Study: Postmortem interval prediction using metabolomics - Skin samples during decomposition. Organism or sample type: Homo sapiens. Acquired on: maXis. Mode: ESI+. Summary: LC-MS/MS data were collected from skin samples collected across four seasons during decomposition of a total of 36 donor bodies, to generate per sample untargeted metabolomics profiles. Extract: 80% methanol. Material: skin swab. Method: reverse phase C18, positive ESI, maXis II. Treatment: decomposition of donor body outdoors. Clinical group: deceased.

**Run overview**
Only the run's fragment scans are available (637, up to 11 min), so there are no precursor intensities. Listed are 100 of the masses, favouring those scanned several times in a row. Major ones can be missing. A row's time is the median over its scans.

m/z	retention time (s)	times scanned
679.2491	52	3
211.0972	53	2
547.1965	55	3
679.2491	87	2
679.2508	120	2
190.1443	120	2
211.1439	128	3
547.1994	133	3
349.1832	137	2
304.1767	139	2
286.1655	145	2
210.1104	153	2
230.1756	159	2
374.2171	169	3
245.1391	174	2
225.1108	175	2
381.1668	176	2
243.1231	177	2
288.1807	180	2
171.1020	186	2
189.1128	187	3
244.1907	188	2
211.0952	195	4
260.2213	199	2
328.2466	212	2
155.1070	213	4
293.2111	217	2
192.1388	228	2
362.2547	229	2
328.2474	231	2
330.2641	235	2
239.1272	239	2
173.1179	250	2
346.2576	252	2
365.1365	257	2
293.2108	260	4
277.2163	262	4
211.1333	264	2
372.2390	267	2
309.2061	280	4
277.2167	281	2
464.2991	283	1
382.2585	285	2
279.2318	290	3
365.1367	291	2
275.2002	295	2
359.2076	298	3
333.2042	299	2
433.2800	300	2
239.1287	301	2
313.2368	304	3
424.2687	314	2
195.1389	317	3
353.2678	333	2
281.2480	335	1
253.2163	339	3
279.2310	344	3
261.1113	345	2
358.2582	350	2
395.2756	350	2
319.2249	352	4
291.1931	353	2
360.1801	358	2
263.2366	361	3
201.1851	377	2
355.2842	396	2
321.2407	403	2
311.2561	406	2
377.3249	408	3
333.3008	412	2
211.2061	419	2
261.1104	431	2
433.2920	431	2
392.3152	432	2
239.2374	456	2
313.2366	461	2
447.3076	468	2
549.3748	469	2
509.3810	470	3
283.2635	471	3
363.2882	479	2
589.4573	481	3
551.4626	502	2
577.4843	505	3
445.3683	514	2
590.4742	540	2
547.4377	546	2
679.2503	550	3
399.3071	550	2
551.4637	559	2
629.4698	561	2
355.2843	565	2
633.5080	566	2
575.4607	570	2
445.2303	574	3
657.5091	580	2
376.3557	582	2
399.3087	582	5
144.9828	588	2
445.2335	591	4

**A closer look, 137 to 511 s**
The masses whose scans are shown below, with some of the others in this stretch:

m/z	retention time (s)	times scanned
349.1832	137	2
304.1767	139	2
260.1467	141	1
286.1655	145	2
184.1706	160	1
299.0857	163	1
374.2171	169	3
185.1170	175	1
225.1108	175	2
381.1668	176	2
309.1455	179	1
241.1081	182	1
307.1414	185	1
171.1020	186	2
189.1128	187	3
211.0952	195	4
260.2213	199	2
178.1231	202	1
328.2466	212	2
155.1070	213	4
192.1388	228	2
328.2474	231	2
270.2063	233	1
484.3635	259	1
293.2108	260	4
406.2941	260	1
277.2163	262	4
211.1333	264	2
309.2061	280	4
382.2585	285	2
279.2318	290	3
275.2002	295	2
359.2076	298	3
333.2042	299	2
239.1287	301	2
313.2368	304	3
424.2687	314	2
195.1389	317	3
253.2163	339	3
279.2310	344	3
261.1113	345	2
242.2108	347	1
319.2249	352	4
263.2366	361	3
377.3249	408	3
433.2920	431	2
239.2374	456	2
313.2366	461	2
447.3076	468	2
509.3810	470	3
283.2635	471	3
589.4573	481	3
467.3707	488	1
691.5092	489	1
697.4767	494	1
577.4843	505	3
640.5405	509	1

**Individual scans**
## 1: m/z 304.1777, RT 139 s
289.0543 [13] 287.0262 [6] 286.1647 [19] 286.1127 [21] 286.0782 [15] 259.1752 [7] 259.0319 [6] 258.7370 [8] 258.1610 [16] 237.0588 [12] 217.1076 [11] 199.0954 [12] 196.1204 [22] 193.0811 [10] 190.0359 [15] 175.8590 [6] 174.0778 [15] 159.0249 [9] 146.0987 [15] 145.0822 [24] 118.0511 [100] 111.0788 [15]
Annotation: Candidate ion formulas, none certain: C14H26NO6+ 0.39.

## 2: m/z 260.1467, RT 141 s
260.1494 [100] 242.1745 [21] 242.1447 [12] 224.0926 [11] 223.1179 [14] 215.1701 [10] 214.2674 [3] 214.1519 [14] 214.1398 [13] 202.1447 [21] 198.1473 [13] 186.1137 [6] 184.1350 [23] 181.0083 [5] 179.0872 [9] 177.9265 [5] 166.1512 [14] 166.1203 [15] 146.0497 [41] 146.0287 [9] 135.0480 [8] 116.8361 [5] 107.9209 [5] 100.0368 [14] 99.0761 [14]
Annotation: Tentative composition C12H22NO5+. This scan alone may not settle the call.

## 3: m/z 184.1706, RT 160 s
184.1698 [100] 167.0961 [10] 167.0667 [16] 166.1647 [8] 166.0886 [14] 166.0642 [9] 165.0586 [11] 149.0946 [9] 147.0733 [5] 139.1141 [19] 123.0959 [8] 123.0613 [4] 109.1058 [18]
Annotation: Tentative composition C11H22NO+. Possibly formed in the source.

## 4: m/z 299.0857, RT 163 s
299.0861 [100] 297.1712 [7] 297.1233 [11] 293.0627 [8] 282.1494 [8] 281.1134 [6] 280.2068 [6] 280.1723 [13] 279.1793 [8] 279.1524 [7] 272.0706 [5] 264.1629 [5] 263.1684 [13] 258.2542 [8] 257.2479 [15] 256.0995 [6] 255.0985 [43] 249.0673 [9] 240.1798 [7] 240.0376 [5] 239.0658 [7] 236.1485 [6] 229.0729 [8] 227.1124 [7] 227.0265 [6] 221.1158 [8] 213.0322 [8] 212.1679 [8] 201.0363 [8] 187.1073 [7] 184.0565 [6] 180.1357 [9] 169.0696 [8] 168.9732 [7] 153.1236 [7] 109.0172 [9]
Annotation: Losses from the precursor: CO2 to 255.0985, C2H4O2 to 239.0658.

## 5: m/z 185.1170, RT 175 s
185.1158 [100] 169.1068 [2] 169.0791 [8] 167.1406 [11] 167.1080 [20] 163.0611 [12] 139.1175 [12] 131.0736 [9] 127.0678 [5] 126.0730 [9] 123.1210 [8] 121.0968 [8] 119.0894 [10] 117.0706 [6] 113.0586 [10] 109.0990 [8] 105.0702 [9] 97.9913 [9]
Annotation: Ion formula C10H17O3+; adduct and structure open.

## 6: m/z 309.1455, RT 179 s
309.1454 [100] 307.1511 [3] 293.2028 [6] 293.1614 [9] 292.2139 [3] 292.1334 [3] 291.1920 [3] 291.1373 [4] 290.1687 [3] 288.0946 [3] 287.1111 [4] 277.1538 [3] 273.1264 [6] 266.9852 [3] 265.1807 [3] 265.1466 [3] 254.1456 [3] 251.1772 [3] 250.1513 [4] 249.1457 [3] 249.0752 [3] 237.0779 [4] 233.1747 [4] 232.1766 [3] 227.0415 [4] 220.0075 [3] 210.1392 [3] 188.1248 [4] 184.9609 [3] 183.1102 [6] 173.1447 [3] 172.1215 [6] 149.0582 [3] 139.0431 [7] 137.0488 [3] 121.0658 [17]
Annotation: Losses from the precursor: H2O to 291.1373, 2 H2O to 273.1264.

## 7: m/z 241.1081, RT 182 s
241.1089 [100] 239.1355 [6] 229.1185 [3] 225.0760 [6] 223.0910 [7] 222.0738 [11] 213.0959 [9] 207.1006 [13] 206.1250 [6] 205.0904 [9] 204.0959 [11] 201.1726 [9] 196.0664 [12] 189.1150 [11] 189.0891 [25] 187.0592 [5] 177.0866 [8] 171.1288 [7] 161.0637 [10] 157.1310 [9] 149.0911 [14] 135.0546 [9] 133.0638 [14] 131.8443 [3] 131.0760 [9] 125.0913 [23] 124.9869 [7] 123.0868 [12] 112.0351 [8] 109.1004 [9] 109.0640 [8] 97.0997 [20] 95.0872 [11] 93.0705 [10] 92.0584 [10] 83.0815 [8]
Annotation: Tentative composition C12H17O5+. This scan alone may not settle the call.

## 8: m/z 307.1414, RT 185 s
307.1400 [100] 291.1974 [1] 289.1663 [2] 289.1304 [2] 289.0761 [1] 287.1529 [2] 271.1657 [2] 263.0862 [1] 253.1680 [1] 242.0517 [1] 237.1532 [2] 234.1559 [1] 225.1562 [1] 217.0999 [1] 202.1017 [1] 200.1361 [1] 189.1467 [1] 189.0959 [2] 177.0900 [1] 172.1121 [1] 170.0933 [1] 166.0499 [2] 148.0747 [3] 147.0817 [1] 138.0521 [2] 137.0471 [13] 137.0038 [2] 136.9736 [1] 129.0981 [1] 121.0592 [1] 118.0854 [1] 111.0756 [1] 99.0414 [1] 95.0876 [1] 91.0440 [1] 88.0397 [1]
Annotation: Losses from the precursor: H2O to 289.1304, HCl to 271.1657. By mass alone: 118.0854 C5H12NO2+, 88.0397 C3H6NO2+.

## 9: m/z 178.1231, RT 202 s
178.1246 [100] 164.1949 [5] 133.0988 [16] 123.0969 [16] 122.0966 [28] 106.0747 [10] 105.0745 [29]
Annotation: Ion formula C11H16NO+; adduct and structure open. This scan alone may not settle the call.

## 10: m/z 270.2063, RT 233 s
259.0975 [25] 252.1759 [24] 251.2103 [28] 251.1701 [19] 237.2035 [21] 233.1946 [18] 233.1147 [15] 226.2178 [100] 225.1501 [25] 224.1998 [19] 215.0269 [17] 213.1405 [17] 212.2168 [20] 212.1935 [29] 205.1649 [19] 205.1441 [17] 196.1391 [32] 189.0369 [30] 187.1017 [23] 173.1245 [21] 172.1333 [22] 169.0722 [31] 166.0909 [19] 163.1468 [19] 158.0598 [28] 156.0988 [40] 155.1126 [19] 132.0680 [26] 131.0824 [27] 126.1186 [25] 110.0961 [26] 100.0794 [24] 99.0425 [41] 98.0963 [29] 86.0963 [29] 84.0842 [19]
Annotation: Losses from the precursor: CO2 to 226.2178, C2H7N to 225.1501, CH2O2 to 224.1998. By mass alone: 98.0963 C6H12N+, 86.0963 C5H12N+. Commonly read as 86.0963 (leucine or isoleucine immonium), though other structures fit.

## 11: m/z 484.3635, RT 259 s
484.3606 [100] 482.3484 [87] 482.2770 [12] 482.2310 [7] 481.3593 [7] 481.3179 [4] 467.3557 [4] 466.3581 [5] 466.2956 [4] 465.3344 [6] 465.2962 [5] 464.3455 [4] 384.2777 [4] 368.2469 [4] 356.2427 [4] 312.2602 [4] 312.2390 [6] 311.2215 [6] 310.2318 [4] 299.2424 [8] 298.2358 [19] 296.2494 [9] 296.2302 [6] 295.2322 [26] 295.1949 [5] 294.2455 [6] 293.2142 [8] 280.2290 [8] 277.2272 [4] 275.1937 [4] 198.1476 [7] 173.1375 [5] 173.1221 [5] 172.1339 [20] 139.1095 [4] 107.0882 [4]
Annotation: Unknown.

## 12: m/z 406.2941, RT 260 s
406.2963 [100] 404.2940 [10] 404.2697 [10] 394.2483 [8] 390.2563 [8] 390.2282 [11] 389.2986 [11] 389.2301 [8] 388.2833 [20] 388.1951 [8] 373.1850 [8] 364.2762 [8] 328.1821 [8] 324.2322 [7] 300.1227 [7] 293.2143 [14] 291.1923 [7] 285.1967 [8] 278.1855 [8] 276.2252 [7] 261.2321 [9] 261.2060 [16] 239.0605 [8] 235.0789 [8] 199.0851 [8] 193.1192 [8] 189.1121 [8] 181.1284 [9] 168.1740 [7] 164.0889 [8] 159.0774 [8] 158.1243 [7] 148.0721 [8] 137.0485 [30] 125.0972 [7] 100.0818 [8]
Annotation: Tentative composition C24H40NO4+.

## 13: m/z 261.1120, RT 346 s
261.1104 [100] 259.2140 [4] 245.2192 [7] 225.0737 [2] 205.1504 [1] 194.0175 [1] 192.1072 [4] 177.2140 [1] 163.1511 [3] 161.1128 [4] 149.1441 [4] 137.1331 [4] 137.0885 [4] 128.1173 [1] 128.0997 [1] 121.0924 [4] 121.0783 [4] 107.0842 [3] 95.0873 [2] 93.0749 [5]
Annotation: Tentative composition C13H18NaO4+. Another ion of the same compound would help confirm this.

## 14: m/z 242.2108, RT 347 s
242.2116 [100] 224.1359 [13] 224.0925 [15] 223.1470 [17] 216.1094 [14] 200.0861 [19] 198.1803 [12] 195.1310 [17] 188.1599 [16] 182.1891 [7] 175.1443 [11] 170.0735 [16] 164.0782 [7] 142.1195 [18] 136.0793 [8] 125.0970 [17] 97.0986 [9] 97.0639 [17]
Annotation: Tentative composition C14H28NO2+. This scan alone may not settle the call.

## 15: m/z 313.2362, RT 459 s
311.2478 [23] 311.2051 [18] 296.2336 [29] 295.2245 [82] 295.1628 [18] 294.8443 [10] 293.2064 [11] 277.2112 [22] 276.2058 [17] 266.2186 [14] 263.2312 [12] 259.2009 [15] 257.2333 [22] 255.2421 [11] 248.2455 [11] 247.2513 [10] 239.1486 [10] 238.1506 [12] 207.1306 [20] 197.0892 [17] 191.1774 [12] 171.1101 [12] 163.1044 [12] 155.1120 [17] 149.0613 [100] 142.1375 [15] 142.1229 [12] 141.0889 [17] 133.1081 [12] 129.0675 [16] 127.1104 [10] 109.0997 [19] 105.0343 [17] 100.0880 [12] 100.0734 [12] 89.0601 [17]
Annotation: Tentative composition C18H33O4+. This scan alone may not settle the call.

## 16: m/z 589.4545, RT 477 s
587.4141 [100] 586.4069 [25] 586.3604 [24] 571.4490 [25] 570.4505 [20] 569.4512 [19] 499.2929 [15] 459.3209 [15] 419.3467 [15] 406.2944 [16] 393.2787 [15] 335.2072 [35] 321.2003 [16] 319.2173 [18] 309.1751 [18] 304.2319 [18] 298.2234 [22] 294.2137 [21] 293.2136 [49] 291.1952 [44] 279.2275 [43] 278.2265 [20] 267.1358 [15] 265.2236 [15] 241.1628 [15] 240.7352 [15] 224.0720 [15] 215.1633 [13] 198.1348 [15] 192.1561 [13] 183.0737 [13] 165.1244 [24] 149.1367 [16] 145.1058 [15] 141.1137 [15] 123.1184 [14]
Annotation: Losses from the precursor: H2O to 571.4490, HF to 569.4512. By mass alone: 123.1184 C9H15+.

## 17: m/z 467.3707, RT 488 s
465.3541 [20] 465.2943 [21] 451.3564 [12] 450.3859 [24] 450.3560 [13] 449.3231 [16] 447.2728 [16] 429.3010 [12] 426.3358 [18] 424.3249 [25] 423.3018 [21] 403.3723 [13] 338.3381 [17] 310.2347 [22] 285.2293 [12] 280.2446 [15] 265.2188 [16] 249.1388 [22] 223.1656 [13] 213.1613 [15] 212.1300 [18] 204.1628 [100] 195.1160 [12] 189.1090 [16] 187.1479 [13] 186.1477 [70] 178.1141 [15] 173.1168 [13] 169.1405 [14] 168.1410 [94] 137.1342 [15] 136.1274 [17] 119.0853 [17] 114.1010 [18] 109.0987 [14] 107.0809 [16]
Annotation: By mass alone: 137.1342 C10H17+, 114.1010 C5H12N3+.

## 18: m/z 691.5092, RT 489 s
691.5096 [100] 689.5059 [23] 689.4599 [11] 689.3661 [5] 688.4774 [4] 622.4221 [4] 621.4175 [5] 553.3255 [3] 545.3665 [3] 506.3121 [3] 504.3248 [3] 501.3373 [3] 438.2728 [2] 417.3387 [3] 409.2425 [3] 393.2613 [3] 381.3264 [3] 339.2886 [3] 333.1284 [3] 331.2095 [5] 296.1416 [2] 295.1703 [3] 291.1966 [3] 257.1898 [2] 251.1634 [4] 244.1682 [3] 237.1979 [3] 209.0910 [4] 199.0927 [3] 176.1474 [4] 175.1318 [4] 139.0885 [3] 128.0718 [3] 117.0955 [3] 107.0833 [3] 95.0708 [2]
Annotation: By mass alone: 139.0885 C7H11N2O+.

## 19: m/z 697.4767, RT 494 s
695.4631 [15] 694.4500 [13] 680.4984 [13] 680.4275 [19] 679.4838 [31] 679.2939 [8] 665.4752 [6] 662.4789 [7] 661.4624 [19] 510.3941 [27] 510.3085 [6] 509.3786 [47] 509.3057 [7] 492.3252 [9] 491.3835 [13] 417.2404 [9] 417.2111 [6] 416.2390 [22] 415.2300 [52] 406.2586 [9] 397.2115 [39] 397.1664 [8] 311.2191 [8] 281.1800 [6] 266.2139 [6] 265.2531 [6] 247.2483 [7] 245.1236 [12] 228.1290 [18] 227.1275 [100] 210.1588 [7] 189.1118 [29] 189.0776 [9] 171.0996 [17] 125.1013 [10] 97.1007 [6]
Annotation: Losses from the precursor: 2 H2O to 661.4624. By mass alone: 97.1007 C7H13+.

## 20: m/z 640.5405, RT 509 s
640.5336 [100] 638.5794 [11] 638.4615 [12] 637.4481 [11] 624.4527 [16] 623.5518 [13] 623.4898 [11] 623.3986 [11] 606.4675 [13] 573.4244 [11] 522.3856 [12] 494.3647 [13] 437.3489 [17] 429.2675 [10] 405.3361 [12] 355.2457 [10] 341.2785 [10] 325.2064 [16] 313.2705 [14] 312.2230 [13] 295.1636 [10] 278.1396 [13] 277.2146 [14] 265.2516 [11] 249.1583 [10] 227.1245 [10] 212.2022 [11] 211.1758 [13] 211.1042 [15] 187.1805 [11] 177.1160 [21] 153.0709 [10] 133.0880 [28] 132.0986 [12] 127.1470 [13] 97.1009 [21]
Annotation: Tentative composition C34H74NO9+. This scan alone may not settle the call.

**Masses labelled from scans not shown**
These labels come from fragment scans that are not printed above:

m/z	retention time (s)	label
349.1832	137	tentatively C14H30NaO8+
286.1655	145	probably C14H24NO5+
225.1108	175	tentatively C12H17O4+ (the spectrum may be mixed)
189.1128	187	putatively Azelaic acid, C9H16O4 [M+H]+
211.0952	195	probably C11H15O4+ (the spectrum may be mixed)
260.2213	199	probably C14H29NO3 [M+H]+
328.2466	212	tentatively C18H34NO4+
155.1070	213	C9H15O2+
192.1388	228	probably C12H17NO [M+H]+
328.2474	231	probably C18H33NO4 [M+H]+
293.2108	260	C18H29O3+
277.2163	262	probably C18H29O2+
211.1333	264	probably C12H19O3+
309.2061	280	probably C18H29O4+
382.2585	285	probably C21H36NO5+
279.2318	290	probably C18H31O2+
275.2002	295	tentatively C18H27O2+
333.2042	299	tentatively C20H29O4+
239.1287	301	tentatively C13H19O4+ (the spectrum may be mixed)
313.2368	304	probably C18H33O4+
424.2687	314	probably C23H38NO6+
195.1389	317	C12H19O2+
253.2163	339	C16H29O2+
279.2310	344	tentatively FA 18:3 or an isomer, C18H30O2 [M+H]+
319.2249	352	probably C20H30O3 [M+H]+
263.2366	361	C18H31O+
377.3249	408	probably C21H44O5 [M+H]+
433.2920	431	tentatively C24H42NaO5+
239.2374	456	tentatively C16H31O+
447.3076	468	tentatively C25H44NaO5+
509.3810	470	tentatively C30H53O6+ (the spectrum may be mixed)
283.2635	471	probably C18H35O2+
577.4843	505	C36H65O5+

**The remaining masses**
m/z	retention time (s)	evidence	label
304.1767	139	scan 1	not assigned
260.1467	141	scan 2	tentatively C12H22NO5+
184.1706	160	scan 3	tentatively C11H22NO+
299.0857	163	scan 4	not assigned
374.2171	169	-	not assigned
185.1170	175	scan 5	probably C10H17O3+
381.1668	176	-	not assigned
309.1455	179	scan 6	not assigned
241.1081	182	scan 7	tentatively C12H17O5+
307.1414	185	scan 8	not assigned
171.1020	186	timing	probably [M+H-H2O]+ of the molecule that gives 189.1128 (putatively Azelaic acid)
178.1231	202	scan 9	probably C11H16NO+
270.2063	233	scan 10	not assigned
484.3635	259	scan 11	not assigned
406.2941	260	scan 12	tentatively C24H40NO4+
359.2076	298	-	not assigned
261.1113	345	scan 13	tentatively C13H18NaO4+
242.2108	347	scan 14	tentatively C14H28NO2+
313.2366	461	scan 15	tentatively C18H33O4+
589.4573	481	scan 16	not assigned
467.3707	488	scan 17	not assigned
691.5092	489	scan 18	not assigned
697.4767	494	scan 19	not assigned
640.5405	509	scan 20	tentatively C34H74NO9+

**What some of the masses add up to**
- At 187 s, 2 masses probably come from one molecule, putatively Azelaic acid (C9H16O4): 189.1128 [M+H]+ and 171.1020 [M+H-H2O]+.